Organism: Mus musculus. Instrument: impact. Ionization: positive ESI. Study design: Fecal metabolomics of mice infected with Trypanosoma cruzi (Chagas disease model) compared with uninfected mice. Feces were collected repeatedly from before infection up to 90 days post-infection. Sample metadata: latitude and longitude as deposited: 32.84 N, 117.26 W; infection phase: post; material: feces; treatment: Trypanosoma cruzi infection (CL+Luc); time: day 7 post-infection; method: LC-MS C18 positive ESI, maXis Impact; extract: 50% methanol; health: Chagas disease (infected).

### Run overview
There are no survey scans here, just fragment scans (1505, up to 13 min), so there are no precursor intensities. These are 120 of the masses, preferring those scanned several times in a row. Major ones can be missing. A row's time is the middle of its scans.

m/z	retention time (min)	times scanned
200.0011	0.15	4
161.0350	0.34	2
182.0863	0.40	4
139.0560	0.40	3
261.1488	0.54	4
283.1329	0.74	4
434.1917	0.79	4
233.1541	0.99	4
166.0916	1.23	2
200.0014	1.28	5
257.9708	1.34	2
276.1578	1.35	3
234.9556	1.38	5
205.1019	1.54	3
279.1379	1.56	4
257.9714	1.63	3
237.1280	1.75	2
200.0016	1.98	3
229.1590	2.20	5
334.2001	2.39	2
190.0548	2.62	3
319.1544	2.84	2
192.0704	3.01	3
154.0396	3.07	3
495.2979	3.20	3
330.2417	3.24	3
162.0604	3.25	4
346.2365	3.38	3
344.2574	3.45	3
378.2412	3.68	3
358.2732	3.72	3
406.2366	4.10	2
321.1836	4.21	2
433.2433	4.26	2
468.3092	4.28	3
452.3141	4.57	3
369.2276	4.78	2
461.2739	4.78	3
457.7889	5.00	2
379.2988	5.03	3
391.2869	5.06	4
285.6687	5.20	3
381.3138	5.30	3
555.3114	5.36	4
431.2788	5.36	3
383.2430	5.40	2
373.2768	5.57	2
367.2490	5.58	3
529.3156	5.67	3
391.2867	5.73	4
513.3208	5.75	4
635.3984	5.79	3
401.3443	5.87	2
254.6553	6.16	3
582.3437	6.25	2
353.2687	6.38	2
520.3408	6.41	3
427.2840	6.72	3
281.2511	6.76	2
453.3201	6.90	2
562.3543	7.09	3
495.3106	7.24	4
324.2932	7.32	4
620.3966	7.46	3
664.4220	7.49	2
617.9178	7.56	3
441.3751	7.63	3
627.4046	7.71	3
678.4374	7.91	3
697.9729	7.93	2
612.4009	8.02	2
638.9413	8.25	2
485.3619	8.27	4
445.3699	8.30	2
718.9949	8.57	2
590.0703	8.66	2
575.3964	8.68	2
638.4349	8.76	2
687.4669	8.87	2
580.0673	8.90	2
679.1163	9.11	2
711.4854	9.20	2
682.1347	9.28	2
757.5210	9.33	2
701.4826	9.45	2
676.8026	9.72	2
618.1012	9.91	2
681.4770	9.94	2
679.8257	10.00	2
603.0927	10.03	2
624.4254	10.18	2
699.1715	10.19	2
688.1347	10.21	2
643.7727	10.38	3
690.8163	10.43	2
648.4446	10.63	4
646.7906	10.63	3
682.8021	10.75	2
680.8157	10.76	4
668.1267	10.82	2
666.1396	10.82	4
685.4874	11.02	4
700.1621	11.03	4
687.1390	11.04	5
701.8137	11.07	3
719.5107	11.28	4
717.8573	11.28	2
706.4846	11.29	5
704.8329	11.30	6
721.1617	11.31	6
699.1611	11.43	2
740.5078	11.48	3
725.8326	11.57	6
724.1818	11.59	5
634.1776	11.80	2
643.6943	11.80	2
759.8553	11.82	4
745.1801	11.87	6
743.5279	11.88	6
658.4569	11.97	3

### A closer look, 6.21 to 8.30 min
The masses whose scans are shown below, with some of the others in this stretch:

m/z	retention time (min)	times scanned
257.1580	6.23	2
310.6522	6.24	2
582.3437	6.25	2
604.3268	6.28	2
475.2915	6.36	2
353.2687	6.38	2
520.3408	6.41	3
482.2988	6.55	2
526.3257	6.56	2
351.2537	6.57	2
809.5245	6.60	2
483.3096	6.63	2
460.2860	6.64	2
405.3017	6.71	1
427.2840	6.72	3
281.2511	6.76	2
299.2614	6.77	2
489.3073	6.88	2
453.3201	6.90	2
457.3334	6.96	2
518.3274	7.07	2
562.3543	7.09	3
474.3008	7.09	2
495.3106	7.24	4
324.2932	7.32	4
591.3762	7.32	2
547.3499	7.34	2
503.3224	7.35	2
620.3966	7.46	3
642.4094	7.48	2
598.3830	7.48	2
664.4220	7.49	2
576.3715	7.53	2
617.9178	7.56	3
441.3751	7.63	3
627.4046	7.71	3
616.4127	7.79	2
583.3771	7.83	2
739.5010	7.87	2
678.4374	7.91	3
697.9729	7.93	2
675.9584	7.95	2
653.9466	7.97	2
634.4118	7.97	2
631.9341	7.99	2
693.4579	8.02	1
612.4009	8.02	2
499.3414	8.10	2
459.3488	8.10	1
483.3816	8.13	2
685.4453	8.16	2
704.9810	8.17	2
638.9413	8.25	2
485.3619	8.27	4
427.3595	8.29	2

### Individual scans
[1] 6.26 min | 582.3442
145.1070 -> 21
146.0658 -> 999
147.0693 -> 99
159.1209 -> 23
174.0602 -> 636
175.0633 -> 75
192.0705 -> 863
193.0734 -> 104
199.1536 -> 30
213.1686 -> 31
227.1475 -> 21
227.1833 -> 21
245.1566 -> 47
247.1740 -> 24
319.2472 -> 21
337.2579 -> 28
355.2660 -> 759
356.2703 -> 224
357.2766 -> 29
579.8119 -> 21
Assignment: The ion is C34H48NO7+. A better scan would help confirm this.

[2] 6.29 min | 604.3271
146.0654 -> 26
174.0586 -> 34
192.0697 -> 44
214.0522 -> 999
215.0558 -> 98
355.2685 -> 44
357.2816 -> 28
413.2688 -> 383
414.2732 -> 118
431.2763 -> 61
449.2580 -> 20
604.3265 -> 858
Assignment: Ion formula probably C34H47NNaO7+. Confidence 0.64.
Peak assignments: 214.0522 C12H8NO3+; 355.2685 C24H35O2+; 604.3265 C34H47NNaO7+ (precursor)
Possible structures for C34H47NO7 [M+Na]+ (probability): CC(CCC(=O)O)C1CCC2C3C(O)CC4CC(OC(=O)CC5C(=O)Nc6ccccc65)CCC4(C)C3CC(O)C12C (in silico): 0.23; other: 0.77

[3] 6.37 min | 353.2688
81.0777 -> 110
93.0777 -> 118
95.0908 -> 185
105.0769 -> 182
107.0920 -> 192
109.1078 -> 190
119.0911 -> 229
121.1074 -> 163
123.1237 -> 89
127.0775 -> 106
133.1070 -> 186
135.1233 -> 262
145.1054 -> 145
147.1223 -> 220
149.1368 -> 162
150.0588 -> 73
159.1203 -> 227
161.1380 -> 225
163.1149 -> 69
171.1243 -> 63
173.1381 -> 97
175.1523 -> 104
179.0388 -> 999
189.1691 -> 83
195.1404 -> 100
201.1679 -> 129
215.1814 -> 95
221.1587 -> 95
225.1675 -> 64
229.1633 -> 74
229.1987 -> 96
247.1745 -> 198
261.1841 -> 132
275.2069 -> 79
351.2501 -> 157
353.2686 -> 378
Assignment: Ion formula probably C21H37O4+. A better scan would help confirm this. Much of the strong signal is not assigned to this ion.

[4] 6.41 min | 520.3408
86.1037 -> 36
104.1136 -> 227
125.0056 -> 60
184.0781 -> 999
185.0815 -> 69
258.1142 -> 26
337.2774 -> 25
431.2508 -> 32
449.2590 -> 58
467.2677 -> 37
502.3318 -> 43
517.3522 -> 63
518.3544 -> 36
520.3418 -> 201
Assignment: Likely formula C26H50NO7P ([M+H]+, ion C26H51NO7P+). Confidence 0.93.
Peak assignments: 184.0781 C12H10NO+; 502.3318 C26H49NO6P+ (loss of H2O); 520.3418 C26H51NO7P+ (precursor)

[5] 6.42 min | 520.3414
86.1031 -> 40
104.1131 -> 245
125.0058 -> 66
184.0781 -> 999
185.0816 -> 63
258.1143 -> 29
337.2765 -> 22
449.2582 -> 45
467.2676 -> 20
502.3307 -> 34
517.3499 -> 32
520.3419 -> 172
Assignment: Likely formula C26H50NO7P ([M+H]+, ion C26H51NO7P+). Confidence 0.93. Class: Glycerophospholipids.
Peak assignments: 184.0781 C12H10NO+; 520.3419 C26H51NO7P+ (precursor)

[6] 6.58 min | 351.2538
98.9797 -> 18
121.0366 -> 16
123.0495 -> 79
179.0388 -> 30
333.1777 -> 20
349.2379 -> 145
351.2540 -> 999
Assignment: The ion is C19H36NaO4+. Another ion of the same compound would help confirm this.

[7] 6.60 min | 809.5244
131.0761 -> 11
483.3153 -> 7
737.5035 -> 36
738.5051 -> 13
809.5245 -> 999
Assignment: Ion formula probably C39H78NaO15+. Another ion of the same compound would help confirm this. Confidence 0.74.
Peak assignments: 483.3153 C23H47O10+; 809.5245 C39H78NaO15+ (precursor)

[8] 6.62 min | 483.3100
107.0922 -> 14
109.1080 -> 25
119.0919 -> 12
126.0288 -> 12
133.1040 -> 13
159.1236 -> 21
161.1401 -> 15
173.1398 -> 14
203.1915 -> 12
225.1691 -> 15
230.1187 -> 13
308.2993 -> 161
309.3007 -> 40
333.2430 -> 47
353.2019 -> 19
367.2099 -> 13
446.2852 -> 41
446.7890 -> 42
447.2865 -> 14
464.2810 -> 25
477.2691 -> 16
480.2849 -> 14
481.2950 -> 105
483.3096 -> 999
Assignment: Ion formula probably C28H44NaO5+. Another ion of the same compound would help confirm this.

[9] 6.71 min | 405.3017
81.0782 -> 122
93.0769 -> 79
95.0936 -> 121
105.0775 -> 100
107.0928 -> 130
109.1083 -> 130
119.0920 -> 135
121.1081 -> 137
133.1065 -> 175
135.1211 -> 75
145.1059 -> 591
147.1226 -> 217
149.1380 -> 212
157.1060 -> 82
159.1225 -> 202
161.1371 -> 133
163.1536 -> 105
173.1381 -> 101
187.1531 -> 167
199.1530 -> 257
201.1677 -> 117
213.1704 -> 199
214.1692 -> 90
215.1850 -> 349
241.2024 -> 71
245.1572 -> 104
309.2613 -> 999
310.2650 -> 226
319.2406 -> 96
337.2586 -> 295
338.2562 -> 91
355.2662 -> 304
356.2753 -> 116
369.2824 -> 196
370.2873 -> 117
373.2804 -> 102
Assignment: [M+H]+ of C25H40O4; probably methyl (3alpha)-3-hydroxy-12-oxocholan-24-oate, COC(=O)CCC(C)C1CCC2C3CCC4CC(O)CCC4(C)C3CC(=O)C12C or a near isomer. Much of the strong signal is not assigned to this ion.

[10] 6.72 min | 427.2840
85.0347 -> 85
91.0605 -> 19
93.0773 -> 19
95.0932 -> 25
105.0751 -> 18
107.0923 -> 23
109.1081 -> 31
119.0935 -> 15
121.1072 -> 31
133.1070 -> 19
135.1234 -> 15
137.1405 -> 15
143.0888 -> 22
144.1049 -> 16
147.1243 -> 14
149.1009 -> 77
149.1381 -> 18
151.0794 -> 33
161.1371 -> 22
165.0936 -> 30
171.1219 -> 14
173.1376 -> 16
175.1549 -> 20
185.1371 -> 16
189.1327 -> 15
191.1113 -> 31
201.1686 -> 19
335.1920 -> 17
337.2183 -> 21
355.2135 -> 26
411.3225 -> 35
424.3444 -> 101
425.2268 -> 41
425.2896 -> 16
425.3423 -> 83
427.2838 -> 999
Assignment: Elutes with scan 9, and the two masses fit one molecule, C25H40O4, as [M+H]+ there and [M+Na]+ here. So this ion is probably C25H40NaO4+.

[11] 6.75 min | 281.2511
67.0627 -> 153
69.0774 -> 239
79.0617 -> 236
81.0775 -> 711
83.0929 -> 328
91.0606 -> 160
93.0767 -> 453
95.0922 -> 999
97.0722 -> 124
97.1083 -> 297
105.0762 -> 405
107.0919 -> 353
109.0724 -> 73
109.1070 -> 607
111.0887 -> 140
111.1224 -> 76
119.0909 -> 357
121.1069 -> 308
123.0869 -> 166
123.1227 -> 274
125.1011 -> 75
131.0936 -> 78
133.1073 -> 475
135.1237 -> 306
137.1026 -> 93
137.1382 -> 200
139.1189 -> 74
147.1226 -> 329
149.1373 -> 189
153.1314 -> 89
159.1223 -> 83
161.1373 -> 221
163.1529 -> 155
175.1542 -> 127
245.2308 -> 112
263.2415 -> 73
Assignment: The ion is C18H33O2+. Much of the strong signal is not assigned to this ion.

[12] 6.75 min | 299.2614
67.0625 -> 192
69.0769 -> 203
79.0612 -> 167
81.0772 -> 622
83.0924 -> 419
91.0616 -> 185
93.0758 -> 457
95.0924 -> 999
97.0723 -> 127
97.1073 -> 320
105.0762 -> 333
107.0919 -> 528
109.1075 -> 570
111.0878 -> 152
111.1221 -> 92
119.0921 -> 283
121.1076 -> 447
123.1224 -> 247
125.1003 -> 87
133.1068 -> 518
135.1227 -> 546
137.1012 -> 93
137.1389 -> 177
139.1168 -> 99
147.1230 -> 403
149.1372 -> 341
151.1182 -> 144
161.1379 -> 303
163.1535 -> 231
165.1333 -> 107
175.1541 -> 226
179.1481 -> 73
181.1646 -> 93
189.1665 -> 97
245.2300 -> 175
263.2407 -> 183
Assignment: The ion is C18H35O3+. Another ion of the same compound would help confirm this. Much of the strong signal is not assigned to this ion.

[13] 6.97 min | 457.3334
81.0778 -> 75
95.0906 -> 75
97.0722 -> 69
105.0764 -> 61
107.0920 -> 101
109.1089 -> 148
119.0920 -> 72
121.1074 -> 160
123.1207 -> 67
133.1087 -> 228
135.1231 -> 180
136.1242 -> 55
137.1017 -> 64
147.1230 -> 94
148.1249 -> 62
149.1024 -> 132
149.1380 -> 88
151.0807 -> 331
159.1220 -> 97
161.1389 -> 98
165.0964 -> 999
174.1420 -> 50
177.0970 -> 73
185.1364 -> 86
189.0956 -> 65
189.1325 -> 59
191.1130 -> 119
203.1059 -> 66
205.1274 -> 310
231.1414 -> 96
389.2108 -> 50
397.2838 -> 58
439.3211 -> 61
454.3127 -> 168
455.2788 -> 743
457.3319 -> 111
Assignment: Ion formula probably C29H45O4+. Much of the strong signal is not assigned to this ion.

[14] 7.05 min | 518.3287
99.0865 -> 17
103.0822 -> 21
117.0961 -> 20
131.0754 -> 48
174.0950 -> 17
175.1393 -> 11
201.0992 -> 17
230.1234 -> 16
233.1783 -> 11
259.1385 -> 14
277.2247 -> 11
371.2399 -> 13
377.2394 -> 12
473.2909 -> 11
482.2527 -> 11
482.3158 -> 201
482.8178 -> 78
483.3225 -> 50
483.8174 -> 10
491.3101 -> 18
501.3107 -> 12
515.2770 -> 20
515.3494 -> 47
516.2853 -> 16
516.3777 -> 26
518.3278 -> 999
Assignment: Ion formula probably C26H49NO7P+. A better scan would help confirm this.

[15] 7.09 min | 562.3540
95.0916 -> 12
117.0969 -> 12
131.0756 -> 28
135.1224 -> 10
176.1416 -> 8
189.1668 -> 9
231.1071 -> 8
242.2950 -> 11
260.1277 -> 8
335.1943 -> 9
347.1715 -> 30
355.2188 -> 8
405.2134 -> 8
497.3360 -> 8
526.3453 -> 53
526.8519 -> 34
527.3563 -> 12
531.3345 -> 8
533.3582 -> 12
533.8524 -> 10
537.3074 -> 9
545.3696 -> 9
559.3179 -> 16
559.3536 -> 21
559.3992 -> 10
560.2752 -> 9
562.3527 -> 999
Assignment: Ion formula probably C28H53NO8P+.

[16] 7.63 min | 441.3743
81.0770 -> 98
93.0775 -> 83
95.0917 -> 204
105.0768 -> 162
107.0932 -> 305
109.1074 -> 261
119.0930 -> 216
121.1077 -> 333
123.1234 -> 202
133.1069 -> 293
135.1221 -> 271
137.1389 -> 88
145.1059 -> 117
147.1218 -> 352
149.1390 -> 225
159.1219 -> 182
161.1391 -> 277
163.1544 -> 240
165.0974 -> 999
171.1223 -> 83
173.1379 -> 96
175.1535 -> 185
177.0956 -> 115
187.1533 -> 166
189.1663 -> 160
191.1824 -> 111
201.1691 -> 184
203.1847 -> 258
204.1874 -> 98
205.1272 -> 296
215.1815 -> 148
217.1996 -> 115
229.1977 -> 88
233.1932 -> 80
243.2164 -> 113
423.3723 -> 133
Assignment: Ion formula probably C30H49O2+. Much of the strong signal is not assigned to this ion.

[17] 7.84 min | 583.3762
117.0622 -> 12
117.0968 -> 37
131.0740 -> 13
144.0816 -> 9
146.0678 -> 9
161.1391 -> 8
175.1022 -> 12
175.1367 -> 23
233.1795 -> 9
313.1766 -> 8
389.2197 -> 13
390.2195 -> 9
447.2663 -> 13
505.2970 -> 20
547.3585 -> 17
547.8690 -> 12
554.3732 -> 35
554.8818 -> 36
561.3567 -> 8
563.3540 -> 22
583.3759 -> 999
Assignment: Neutral losses: 2 H2O to 547.3585. Fragments with one fitting formula: 144.0816 C10H10N+. Formula: undetermined. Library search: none.

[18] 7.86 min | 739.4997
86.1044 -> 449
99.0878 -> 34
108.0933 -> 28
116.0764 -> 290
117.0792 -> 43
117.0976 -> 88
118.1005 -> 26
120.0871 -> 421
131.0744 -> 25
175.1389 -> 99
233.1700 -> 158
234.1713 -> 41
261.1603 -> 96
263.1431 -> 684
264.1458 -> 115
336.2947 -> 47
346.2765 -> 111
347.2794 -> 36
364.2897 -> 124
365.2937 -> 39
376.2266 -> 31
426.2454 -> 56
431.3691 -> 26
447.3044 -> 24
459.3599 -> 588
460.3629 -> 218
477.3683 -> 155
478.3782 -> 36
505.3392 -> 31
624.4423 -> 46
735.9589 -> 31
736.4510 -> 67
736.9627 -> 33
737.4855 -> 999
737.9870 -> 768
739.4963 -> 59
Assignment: Ion formula probably C42H67N4O7+. A better scan would help confirm this.

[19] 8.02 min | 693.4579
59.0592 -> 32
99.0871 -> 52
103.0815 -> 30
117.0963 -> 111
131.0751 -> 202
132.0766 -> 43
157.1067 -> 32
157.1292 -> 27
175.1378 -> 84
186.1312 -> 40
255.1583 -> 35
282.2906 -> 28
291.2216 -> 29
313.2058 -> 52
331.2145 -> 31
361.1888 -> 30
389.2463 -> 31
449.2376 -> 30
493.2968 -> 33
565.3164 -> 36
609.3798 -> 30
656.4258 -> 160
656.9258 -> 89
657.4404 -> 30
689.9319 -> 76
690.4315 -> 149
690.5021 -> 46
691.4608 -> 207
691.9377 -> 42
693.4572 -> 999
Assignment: Neutral losses: 2 H2O to 657.4404. Fragments with one fitting formula: 59.0592 C2H7N2+. Formula: undetermined. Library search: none.

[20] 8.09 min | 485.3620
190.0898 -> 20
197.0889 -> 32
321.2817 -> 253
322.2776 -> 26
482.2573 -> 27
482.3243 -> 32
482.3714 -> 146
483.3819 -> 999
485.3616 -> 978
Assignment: The ion is C29H50NaO4+. Another ion of the same compound would help confirm this.

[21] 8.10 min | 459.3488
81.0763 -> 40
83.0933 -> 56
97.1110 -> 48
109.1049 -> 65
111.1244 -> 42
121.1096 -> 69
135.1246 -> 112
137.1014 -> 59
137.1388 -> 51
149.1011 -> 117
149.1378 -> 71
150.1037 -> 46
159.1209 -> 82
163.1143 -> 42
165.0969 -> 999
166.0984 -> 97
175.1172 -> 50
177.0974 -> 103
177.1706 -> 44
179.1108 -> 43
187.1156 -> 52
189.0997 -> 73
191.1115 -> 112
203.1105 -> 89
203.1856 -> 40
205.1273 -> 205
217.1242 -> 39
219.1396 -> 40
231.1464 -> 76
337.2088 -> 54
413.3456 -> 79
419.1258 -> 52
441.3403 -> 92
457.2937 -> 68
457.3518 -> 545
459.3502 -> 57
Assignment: The ion is C29H47O4+. A better scan would help confirm this. Much of the strong signal is not assigned to this ion.

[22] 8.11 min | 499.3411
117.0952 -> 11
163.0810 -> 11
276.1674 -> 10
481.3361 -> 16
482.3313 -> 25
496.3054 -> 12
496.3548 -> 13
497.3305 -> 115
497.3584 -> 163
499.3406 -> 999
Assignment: Likely formula C29H48O5 ([M+Na]+, ion C29H48NaO5+).

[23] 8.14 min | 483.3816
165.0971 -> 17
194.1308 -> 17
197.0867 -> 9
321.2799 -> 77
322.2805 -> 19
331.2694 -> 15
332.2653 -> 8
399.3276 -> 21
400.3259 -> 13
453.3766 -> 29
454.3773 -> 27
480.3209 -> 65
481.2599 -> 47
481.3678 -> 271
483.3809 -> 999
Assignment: Ion formula probably C30H52NaO3+. A better scan would help confirm this.

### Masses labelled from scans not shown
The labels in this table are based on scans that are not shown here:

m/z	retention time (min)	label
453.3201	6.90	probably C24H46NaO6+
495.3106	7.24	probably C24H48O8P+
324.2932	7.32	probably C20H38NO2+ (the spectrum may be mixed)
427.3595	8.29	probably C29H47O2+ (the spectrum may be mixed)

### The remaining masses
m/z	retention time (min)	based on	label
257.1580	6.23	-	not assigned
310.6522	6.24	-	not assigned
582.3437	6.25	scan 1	probably C34H48NO7+
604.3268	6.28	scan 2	tentatively C34H47NNaO7+
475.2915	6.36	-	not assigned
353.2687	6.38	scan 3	tentatively C21H37O4+ (the spectrum may be mixed)
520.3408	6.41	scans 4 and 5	probably C26H50NO7P [M+H]+
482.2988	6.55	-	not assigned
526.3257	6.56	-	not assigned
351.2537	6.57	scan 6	probably C19H36NaO4+
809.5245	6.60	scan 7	tentatively C39H78NaO15+
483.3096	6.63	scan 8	tentatively C28H44NaO5+
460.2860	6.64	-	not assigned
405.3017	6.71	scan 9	likely methyl (3alpha)-3-hydroxy-12-oxocholan-24-oate or an isomer, C25H40O4 [M+H]+ (the spectrum may be mixed)
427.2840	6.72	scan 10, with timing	probably [M+Na]+ of the molecule that gives 405.3017 (C25H40O4)
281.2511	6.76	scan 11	probably C18H33O2+ (the spectrum may be mixed)
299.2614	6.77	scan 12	probably C18H35O3+ (the spectrum may be mixed)
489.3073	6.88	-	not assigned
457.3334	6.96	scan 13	tentatively C29H45O4+ (the spectrum may be mixed)
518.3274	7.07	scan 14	tentatively C26H49NO7P+
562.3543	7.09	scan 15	tentatively C28H53NO8P+
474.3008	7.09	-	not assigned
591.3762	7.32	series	likely a PEG-type polymer or detergent, one of a series with steps of C2H4O
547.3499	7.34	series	likely a PEG-type polymer or detergent, one of a series with steps of C2H4O
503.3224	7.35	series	likely a PEG-type polymer or detergent, one of a series with steps of C2H4O
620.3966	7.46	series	likely a PEG-type polymer or detergent, one of a series with steps of C2H4O
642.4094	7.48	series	likely a PEG-type polymer or detergent, one of a series with steps of C2H4O
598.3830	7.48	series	likely a PEG-type polymer or detergent, one of a series with steps of C2H4O
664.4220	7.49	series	likely a PEG-type polymer or detergent, one of a series with steps of C2H4O
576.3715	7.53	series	likely a PEG-type polymer or detergent, one of a series with steps of C2H4O
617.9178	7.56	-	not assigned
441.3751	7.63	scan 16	tentatively C30H49O2+ (the spectrum may be mixed)
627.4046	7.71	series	likely a PEG-type polymer or detergent, one of a series with steps of C2H4O
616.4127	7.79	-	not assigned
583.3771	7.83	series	likely a PEG-type polymer or detergent, one of a series with steps of C2H4O
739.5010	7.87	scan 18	tentatively C42H67N4O7+
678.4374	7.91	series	likely a PEG-type polymer or detergent, one of a series with steps of C2H4O
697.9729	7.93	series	likely a PEG-type polymer or detergent, one of a series with steps of C2H4O
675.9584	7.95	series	likely a PEG-type polymer or detergent, one of a series with steps of C2H4O
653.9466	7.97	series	likely a PEG-type polymer or detergent, one of a series with steps of C2H4O
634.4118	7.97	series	likely a PEG-type polymer or detergent, one of a series with steps of C2H4O
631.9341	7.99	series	likely a PEG-type polymer or detergent, one of a series with steps of C2H4O
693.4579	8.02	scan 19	not assigned
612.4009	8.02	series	likely a PEG-type polymer or detergent, one of a series with steps of C2H4O
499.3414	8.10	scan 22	probably C29H48O5 [M+Na]+
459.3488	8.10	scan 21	probably C29H47O4+ (the spectrum may be mixed)
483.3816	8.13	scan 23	tentatively C30H52NaO3+
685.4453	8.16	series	likely a PEG-type polymer or detergent, one of a series with steps of C2H4O
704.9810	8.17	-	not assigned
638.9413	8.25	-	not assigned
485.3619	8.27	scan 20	probably C29H50NaO4+

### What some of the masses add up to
- At 6.71 min, 2 masses probably come from one molecule, likely methyl (3alpha)-3-hydroxy-12-oxocholan-24-oate or an isomer (C25H40O4): 405.3017 [M+H]+ and 427.2840 [M+Na]+.